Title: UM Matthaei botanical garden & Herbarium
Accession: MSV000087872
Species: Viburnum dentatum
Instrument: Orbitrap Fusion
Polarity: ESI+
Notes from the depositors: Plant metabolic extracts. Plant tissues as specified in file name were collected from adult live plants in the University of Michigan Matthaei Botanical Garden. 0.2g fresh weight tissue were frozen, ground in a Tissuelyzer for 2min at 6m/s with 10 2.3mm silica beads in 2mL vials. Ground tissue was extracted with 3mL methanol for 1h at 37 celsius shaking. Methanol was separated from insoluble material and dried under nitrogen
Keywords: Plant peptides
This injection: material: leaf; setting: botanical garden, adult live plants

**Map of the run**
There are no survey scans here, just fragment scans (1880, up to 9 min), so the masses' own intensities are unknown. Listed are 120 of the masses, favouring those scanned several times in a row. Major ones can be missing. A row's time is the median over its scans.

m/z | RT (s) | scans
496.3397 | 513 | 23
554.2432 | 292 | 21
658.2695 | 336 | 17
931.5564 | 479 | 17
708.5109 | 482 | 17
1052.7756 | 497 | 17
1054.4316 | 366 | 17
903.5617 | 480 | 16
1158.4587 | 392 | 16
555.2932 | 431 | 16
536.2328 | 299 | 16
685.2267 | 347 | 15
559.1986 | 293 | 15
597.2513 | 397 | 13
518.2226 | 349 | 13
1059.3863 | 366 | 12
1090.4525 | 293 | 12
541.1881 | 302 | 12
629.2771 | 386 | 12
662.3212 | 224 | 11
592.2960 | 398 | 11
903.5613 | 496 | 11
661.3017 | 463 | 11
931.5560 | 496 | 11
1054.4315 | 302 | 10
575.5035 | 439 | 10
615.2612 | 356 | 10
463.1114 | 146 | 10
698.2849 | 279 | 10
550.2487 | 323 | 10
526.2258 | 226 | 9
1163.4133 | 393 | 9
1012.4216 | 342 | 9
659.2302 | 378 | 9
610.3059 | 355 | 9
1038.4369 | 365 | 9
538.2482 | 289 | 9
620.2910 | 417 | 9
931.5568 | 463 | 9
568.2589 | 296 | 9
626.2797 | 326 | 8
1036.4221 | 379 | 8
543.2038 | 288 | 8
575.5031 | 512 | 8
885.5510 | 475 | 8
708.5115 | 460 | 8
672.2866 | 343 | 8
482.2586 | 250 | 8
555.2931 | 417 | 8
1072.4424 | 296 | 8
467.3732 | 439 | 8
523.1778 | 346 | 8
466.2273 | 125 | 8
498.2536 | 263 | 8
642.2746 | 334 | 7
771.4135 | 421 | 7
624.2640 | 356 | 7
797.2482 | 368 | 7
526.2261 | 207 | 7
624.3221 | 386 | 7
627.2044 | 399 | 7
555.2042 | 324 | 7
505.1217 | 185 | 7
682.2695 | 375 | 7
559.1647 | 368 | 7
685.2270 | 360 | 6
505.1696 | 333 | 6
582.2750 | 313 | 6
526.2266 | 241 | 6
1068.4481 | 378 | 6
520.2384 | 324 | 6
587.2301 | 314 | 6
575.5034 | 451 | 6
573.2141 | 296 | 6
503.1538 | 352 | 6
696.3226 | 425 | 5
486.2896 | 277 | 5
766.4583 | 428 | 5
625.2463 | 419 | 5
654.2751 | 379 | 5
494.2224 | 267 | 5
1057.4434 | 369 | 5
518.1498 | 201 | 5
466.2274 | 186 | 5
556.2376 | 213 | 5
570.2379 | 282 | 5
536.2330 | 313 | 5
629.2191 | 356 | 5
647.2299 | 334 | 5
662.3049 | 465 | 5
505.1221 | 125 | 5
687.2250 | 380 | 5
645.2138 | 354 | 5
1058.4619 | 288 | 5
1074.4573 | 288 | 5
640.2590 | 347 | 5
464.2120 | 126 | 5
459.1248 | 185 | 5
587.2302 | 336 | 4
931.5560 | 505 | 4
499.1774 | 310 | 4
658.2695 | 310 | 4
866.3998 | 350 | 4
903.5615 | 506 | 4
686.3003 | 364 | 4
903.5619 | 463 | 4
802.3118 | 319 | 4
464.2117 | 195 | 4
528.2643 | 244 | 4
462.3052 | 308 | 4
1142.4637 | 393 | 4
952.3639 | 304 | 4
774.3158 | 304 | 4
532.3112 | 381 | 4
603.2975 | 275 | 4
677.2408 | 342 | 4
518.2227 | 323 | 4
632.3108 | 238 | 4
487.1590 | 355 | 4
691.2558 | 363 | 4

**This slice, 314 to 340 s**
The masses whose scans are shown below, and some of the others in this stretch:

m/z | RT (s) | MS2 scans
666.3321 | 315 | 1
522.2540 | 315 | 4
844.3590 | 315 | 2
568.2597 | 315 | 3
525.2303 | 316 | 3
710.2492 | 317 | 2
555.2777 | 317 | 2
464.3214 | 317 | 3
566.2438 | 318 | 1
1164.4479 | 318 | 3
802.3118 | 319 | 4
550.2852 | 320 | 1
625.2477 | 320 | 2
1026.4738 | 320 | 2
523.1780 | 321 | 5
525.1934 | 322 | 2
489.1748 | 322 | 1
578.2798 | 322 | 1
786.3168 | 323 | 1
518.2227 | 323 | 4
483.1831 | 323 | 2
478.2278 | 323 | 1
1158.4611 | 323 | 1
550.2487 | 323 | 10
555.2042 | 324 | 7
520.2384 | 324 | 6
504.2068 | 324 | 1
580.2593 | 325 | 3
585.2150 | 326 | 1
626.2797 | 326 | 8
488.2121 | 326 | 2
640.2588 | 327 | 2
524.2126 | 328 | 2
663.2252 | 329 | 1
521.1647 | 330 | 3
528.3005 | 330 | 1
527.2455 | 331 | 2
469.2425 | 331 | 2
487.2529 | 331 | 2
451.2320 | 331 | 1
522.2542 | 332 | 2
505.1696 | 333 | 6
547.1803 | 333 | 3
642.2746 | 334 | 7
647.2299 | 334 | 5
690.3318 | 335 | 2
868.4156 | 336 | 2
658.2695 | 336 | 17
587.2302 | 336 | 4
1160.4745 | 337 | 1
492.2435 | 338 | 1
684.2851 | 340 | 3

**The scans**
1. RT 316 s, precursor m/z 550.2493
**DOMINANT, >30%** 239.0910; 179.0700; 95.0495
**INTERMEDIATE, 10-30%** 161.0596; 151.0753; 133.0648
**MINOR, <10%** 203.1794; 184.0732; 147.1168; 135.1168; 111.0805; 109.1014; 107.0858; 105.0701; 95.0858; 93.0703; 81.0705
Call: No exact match. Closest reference: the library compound, CC(=O)OCC1(O)C(O)CC2C(COC3OC(CO)C(O)C(O)C3O)=COC(OC(=O)CC(C)C)C21 ([M+NH4]+ 538.2494), shifted by +12.0000 (+C). (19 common, 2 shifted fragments) Likely C24H36O13, observed as [M+NH4]+. The scaffold is a hypothesis.
Peak formulas, by exact mass: 81.0705 = C6H9+; 93.0703 = C7H9+; 95.0495 = C6H7O+; 95.0858 = C7H11+; 105.0701 = C8H9+; 107.0858 = C8H11+; 133.0648 = C9H9O+; 151.0753 = C9H11O2+; 239.0910 = C12H15O5+

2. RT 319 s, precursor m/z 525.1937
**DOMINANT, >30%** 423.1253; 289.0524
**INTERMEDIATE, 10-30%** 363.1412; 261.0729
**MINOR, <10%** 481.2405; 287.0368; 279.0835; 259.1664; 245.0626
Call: The ion is C23H34NaO12+. Confidence 0.99. Likely class: Prenol lipids.
Peak formulas, by exact mass: 245.0626 = C8H14NaO7+; 259.1664 = C15H24NaO2+; 261.0729 = C12H14NaO5+; 279.0835 = C12H16NaO6+; 287.0368 = C9H12NaO9+; 289.0524 = C9H14NaO9+; 363.1412 = C17H24NaO7+; 423.1253 = C18H24NaO10+

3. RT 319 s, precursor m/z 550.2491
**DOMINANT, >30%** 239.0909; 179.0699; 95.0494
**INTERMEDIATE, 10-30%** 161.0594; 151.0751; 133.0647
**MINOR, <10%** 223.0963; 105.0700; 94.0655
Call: The ion is C24H40NO13+. Confidence 1.00. Likely class: Prenol lipids.
Peak formulas, by exact mass: 95.0494 = C6H7O+; 105.0700 = C8H9+; 133.0647 = C9H9O+; 151.0751 = C9H11O2+; 223.0963 = C12H15O4+; 239.0909 = C12H15O5+

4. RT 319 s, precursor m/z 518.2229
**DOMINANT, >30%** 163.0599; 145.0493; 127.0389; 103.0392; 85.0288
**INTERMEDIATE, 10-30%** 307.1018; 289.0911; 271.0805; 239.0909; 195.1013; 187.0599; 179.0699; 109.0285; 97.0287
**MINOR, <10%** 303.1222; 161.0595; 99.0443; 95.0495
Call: Ion C23H36NO12+, likely [M+NH4]+ of C23H32O12; structure open. Confidence 0.99.
Possible structures for C23H32O12 [M+NH4]+ (probability): C=CCc1cc(OC)c(OC2OC(COC(=O)CC(C)(O)CC(=O)O)C(O)C(O)C2O)c(OC)c1 (in silico), p=22%; none of these, p=78%
Peak formulas, by exact mass: 85.0288 = C4H5O2+; 95.0495 = C6H7O+; 97.0287 = C5H5O2+; 99.0443 = C5H7O2+; 103.0392 = C4H7O3+; 109.0285 = C6H5O2+; 127.0389 = C6H7O3+; 145.0493 = C6H9O4+; 163.0599 = C6H11O5+; 187.0599 = C8H11O5+; 195.1013 = C11H15O3+; 239.0909 = C12H15O5+; 289.0911 = C12H17O8+; 307.1018 = C12H19O9+

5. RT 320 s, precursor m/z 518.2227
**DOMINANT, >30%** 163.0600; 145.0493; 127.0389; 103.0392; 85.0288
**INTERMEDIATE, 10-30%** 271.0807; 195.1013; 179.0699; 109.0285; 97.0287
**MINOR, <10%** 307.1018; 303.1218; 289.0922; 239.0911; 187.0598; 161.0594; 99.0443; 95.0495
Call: Level 3: related to the [M+NH4]+ ion of 2-(hydroxymethyl)-6-[[3,4,5-trihydroxy-6-(4-prop-2-enylphenoxy)oxan-2-yl]methoxy]oxane-3,4,5-triol, C=CCc1ccc(OC2OC(COC3OC(CO)C(O)C(O)C3O)C(O)C(O)C2O)cc1, with +C2H2O (+42.0106 Da). (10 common, 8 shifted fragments) So [M+NH4]+ of C23H32O12. The formula is firmer than the structure.
Peak formulas, by exact mass: 85.0288 = C4H5O2+; 95.0495 = C6H7O+; 97.0287 = C5H5O2+; 99.0443 = C5H7O2+; 103.0392 = C4H7O3+; 109.0285 = C6H5O2+; 127.0389 = C6H7O3+; 145.0493 = C6H9O4+; 163.0600 = C6H11O5+; 187.0598 = C8H11O5+; 271.0807 = C12H15O7+; 289.0922 = C12H17O8+

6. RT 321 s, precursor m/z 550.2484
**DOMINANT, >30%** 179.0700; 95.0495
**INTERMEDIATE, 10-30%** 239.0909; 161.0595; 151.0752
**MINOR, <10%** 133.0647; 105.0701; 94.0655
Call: The ion is C24H40NO13+. Confidence 1.00.
Peak formulas, by exact mass: 95.0495 = C6H7O+; 105.0701 = C8H9+; 133.0647 = C9H9O+; 151.0752 = C9H11O2+; 239.0909 = C12H15O5+

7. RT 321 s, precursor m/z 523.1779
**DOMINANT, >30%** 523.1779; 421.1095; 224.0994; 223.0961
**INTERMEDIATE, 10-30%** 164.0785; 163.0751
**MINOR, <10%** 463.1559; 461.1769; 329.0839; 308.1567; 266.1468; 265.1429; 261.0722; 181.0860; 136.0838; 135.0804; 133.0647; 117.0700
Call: Comes out with scan 4, and together they fit one molecule, C23H32O12, as [M+NH4]+ there and [M+Na]+ here. So this ion is probably C23H32NaO12+.
Peak formulas, by exact mass: 117.0700 = C9H9+; 133.0647 = C9H9O+; 135.0804 = C9H11O+; 163.0751 = C10H11O2+; 181.0860 = C10H13O3+; 223.0961 = C12H15O4+; 265.1429 = C15H21O4+; 329.0839 = C12H18NaO9+; 421.1095 = C18H22NaO10+; 523.1779 = C23H32NaO12+ precursor

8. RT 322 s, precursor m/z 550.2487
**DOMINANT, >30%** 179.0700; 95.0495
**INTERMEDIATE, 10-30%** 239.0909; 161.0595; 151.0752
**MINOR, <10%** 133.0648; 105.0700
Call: The ion is C24H40NO13+. Confidence 1.00. Likely class: Prenol lipids.
Peak formulas, by exact mass: 95.0495 = C6H7O+; 105.0700 = C8H9+; 133.0648 = C9H9O+; 151.0752 = C9H11O2+; 239.0909 = C12H15O5+

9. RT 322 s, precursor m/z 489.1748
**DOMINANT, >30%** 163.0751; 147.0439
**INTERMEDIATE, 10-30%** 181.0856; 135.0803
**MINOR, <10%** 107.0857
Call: Ion formula probably C25H29O10+. Confidence 0.89.
Peak formulas, by exact mass: 107.0857 = C8H11+; 135.0803 = C9H11O+; 147.0439 = C9H7O2+; 163.0751 = C10H11O2+; 181.0856 = C10H13O3+

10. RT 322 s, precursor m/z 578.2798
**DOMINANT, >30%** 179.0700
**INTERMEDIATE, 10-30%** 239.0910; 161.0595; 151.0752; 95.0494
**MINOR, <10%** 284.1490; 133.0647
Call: Ion C26H44NO13+, likely [M+NH4]+ of C26H40O13; structure open. Confidence 0.91.
Peak formulas, by exact mass: 95.0494 = C6H7O+; 133.0647 = C9H9O+; 151.0752 = C9H11O2+; 239.0910 = C12H15O5+; 284.1490 = C14H22NO5+

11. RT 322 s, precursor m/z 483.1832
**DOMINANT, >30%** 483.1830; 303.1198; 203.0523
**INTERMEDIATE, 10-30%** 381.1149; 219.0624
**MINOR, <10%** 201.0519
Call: Ion C21H32NaO11+, likely [M+Na]+ of C21H32O11; structure open. Confidence 0.99.
Possible structures for C21H32O11 [M+Na]+ (probability): CC(C)CC(=O)OC1OC=C(COC2OC(CO)C(O)C(O)C2O)C2C=CC(O)(CO)C12 (in silico), p=6%; CC(C)CC(=O)OCC12C3OC4(O)CC(C)(O3)C1(OC1OC(CO)C(O)C(O)C1O)CC42, p=5%; CC(C)CC(=O)OC1OC=C(COC2OC(CO)C(O)C(O)C2O)C2CC(=O)C(C)(O)C12 (in silico), p=4%; none of these, p=85%
Peak formulas, by exact mass: 201.0519 = C10H10NaO3+; 203.0523 = C6H12NaO6+; 219.0624 = C10H12NaO4+; 303.1198 = C15H20NaO5+; 381.1149 = C16H22NaO9+; 483.1830 = C21H32NaO11+ precursor

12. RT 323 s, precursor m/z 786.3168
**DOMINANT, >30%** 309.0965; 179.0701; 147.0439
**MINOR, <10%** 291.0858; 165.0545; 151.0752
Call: Ion C36H52NO18+, likely [M+NH4]+ of C36H48O18; structure open. Confidence 0.82.
Possible structures for C36H48O18 [M+NH4]+ (probability): CCCCOC1C=C(CO)C2C(OC3OC(CO)C(O)C(OC4OC(COC(=O)C=Cc5ccc(O)cc5)C(O)C(O)C4O)C3O)OC=C(C(=O)OC)C12, p=14%; none of these, p=86%
Peak formulas, by exact mass: 147.0439 = C9H7O2+; 151.0752 = C9H11O2+; 165.0545 = C9H9O3+; 291.0858 = C15H15O6+; 309.0965 = C15H17O7+

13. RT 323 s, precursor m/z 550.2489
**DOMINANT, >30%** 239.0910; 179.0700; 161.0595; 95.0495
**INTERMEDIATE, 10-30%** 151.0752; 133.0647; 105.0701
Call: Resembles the [M+NH4]+ spectrum of a known compound (CC(=O)OCC1(O)C(O)CC2C(COC3OC(CO)C(O)C(O)C3O)=COC(OC(=O)CC(C)C)C21, m/z 538.2494); the precursor differs by +C. (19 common, 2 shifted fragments) Likely C24H36O13, observed as [M+NH4]+. The formula is firmer than the structure.
Peak formulas, by exact mass: 95.0495 = C6H7O+; 105.0701 = C8H9+; 133.0647 = C9H9O+; 151.0752 = C9H11O2+; 239.0910 = C12H15O5+

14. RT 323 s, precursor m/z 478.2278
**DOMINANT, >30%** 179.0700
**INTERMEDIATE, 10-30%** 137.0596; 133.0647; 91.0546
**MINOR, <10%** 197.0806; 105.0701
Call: Appears at about the same time as scan 11, and together they fit one molecule, C21H32O11, as [M+Na]+ there and [M+NH4]+ here. So this ion is probably C21H36NO11+.
Peak formulas, by exact mass: 91.0546 = C7H7+; 105.0701 = C8H9+; 133.0647 = C9H9O+; 137.0596 = C8H9O2+; 197.0806 = C10H13O4+

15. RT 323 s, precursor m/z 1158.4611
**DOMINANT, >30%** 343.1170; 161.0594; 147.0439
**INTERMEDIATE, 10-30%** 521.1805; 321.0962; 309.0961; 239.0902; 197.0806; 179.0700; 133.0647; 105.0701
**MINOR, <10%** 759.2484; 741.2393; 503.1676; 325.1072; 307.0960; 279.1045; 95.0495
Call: Fragments with one fitting formula: 105.0701 C8H9+, 95.0495 C6H7O+.

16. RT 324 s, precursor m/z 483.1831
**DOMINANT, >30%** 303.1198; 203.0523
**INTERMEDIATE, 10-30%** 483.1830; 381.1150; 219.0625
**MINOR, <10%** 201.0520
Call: Ion C21H32NaO11+, likely [M+Na]+ of C21H32O11; structure open. Confidence 0.99.
Possible structures for C21H32O11 [M+Na]+ (probability): CC(C)CC(=O)OC1OC=C(COC2OC(CO)C(O)C(O)C2O)C2C=CC(O)(CO)C12 (in silico), p=6%; CC(C)CC(=O)OCC12C3OC4(O)CC(C)(O3)C1(OC1OC(CO)C(O)C(O)C1O)CC42, p=5%; CC(C)CC(=O)OC1OC=C(COC2OC(CO)C(O)C(O)C2O)C2CC(=O)C(C)(O)C12 (in silico), p=4%; none of these, p=85%
Peak formulas, by exact mass: 201.0520 = C10H10NaO3+; 203.0523 = C6H12NaO6+; 219.0625 = C10H12NaO4+; 303.1198 = C15H20NaO5+; 381.1150 = C16H22NaO9+; 483.1830 = C21H32NaO11+ precursor

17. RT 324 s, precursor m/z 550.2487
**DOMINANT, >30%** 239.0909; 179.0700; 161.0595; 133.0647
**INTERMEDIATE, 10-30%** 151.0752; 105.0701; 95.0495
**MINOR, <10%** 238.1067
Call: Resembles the [M+NH4]+ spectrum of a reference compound (CC(=O)OCC1(O)C(O)CC2C(COC3OC(CO)C(O)C(O)C3O)=COC(OC(=O)CC(C)C)C21, m/z 538.2494); the precursor differs by +C. (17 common, 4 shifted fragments) That gives C24H36O13 ([M+NH4]+). Treat the relationship as a lead only.
Peak formulas, by exact mass: 95.0495 = C6H7O+; 105.0701 = C8H9+; 133.0647 = C9H9O+; 151.0752 = C9H11O2+; 238.1067 = C12H16NO4+; 239.0909 = C12H15O5+

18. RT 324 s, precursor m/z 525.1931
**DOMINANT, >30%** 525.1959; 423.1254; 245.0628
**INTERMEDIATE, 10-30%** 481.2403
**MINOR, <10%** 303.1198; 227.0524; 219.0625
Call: Ion C23H34NaO12+, likely [M+Na]+ of C23H34O12; structure open. Confidence 0.89.
Possible structures for C23H34O12 [M+Na]+ (probability): CC(=O)OC1C(OCC2=COC(OC(=O)CC(C)C)C3C(CO)C(=O)CC23)OC(CO)C(O)C1O (in silico), p=10%; CC(=O)OC1C(O)C(CO)OC(OCC2=COC(OC(=O)CC(C)C)C3C(CO)C(=O)CC23)C1O (in silico), p=4%; CC(=O)OC1C(OCC2=COC(OC(=O)CC(C)C)C3C(C(=O)O)CCC23)OC(CO)C(O)C1O (in silico), p=3%; none of these, p=83%
Peak formulas, by exact mass: 219.0625 = C10H12NaO4+; 227.0524 = C8H12NaO6+; 245.0628 = C8H14NaO7+; 303.1198 = C15H20NaO5+; 423.1254 = C18H24NaO10+; 525.1959 = C23H34NaO12+ precursor

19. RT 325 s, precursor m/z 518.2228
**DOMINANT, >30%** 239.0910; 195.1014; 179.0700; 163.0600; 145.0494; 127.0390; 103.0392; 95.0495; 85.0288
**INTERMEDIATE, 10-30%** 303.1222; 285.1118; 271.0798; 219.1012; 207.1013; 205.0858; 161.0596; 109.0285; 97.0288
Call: Ion C23H36NO12+, likely [M+NH4]+ of C23H32O12; structure open. Confidence 0.94.
Possible structures for C23H32O12 [M+NH4]+ (probability): C=CCc1cc(OC)c(OC2OC(COC(=O)CC(C)(O)CC(=O)O)C(O)C(O)C2O)c(OC)c1 (in silico), p=22%; none of these, p=78%
Peak formulas, by exact mass: 85.0288 = C4H5O2+; 95.0495 = C6H7O+; 97.0288 = C5H5O2+; 103.0392 = C4H7O3+; 109.0285 = C6H5O2+; 127.0390 = C6H7O3+; 145.0494 = C6H9O4+; 163.0600 = C6H11O5+; 195.1014 = C11H15O3+; 205.0858 = C12H13O3+; 207.1013 = C12H15O3+; 219.1012 = C13H15O3+; 239.0910 = C12H15O5+

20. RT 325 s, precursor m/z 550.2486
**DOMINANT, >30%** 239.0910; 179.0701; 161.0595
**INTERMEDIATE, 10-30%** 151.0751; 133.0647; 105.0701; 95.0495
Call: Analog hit: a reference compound | CC(=O)OCC1(O)C(O)CC2C(COC3OC(CO)C(O)C(O)C3O)=COC(OC(=O)CC(C)C)C21 | [M+NH4]+ | delta +12.0000 | +C. (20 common, 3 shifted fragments) Likely C24H36O13, observed as [M+NH4]+. The formula is firmer than the structure.
Peak formulas, by exact mass: 95.0495 = C6H7O+; 105.0701 = C8H9+; 133.0647 = C9H9O+; 151.0751 = C9H11O2+; 239.0910 = C12H15O5+

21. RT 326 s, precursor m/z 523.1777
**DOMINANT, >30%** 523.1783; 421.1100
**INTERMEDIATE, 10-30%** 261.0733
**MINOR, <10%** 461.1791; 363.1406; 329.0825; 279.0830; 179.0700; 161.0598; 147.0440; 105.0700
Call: Appears at about the same time as scan 4, and the two masses fit one molecule, C23H32O12, as [M+NH4]+ there and [M+Na]+ here. So this ion is probably C23H32NaO12+.
Peak formulas, by exact mass: 105.0700 = C8H9+; 147.0440 = C9H7O2+; 261.0733 = C12H14NaO5+; 363.1406 = C17H24NaO7+; 421.1100 = C18H22NaO10+; 461.1791 = C22H30NaO9+; 523.1783 = C23H32NaO12+ precursor

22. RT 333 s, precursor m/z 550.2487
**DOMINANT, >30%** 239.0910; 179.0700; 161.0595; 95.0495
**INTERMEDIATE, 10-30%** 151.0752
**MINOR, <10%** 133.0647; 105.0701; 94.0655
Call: The ion is C24H40NO13+. Confidence 1.00. Likely class: Prenol lipids.
Peak formulas, by exact mass: 95.0495 = C6H7O+; 105.0701 = C8H9+; 133.0647 = C9H9O+; 151.0752 = C9H11O2+; 239.0910 = C12H15O5+

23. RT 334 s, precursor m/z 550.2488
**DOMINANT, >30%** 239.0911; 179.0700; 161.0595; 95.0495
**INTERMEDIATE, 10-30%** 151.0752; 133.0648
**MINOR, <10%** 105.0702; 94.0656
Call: The ion is C24H40NO13+. Confidence 1.00. Likely class: Prenol lipids.
Peak formulas, by exact mass: 95.0495 = C6H7O+; 105.0702 = C8H9+; 133.0648 = C9H9O+; 151.0752 = C9H11O2+; 239.0911 = C12H15O5+

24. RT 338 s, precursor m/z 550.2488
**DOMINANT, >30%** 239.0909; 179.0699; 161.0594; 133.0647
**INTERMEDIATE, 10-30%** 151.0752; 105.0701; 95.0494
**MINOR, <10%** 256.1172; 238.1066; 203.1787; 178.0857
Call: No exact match. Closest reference: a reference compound, CC(=O)OCC1(O)C(O)CC2C(COC3OC(CO)C(O)C(O)C3O)=COC(OC(=O)CC(C)C)C21 ([M+NH4]+ 538.2494), shifted by +12.0000 (+C). 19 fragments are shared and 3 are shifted. Likely C24H36O13, observed as [M+NH4]+. The scaffold is a hypothesis.
Peak formulas, by exact mass: 95.0494 = C6H7O+; 105.0701 = C8H9+; 133.0647 = C9H9O+; 151.0752 = C9H11O2+; 178.0857 = C10H12NO2+; 239.0909 = C12H15O5+

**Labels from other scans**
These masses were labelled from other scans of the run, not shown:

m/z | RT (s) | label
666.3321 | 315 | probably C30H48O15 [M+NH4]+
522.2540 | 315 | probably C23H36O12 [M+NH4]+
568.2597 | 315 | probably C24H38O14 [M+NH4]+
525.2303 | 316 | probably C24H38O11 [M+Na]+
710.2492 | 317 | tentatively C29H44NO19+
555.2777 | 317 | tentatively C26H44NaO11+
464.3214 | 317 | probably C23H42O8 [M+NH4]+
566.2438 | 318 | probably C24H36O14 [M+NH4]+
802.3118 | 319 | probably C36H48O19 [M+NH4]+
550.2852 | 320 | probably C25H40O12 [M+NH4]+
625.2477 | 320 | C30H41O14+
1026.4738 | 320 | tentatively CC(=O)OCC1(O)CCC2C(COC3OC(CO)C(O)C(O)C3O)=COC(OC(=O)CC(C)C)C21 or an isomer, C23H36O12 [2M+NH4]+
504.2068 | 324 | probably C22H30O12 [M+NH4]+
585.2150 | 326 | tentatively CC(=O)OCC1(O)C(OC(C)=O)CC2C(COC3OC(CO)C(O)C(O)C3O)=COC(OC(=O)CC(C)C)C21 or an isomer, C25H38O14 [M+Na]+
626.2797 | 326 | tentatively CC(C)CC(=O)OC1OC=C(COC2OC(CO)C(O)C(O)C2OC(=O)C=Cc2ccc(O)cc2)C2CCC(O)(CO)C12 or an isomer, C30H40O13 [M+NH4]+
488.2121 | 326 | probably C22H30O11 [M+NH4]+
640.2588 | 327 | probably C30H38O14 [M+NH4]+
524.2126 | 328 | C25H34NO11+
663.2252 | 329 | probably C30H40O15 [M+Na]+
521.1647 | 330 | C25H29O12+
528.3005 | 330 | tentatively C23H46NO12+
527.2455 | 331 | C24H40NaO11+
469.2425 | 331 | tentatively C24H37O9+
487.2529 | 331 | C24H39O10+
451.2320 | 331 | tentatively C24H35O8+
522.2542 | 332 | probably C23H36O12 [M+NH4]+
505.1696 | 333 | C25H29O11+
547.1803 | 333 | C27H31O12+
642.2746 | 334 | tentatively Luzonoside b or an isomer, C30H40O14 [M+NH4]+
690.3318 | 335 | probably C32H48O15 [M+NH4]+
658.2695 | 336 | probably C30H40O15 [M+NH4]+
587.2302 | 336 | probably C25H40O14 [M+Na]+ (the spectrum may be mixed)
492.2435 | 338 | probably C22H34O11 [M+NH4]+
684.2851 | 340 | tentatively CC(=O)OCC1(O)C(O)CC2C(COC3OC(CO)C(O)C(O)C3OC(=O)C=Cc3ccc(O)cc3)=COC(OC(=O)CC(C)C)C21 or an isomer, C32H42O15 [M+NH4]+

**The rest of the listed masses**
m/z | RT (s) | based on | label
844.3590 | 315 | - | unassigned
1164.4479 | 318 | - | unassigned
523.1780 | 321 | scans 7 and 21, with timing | probably [M+Na]+ of the molecule that gives 518.2227 (C23H32O12)
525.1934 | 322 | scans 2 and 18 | probably C23H34O12 [M+Na]+
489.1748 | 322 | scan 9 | tentatively C25H29O10+
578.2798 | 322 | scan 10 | probably C26H40O13 [M+NH4]+
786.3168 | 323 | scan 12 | probably C36H48O18 [M+NH4]+
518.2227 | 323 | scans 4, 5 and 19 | probably C23H32O12 [M+NH4]+
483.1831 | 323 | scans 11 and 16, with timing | probably [M+Na]+ of the molecule that gives 478.2278 (C21H32O11)
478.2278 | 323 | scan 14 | probably C21H32O11 [M+NH4]+
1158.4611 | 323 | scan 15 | unassigned
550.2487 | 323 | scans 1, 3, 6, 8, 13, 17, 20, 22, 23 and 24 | probably C24H36O13 [M+NH4]+
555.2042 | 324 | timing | probably [M+Na]+ of the molecule that gives 550.2487 (C24H36O13)
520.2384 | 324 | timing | probably [M+NH4]+ of the molecule that gives 525.1934 (C23H34O12)
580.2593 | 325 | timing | probably [M+NH4]+ of the molecule that gives 585.2150 (C25H38O14)
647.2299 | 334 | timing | probably [M+Na]+ of the molecule that gives 642.2746 (tentatively Luzonoside b or an isomer)
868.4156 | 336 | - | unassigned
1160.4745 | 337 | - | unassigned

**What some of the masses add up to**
- At 322 s, 2 masses probably come from one molecule, C23H34O12: 525.1934 [M+Na]+ and 520.2384 [M+NH4]+.
- At 323 s, 2 masses probably come from one molecule, C23H32O12: 518.2227 [M+NH4]+ and 523.1780 [M+Na]+.
- At 323 s, 2 masses probably come from one molecule, C21H32O11: 478.2278 [M+NH4]+ and 483.1831 [M+Na]+.
- At 323 s, 2 masses probably come from one molecule, C24H36O13: 550.2487 [M+NH4]+ and 555.2042 [M+Na]+.
- At 326 s, 2 masses probably come from one molecule, tentatively CC(=O)OCC1(O)C(OC(C)=O)CC2C(COC3OC(CO)C(O)C(O)C3O)=COC(OC(=O)CC(C)C)C21 or an isomer (C25H38O14): 585.2150 [M+Na]+ and 580.2593 [M+NH4]+.
- At 334 s, 2 masses probably come from one molecule, tentatively Luzonoside b or an isomer (C30H40O14): 642.2746 [M+NH4]+ and 647.2299 [M+Na]+.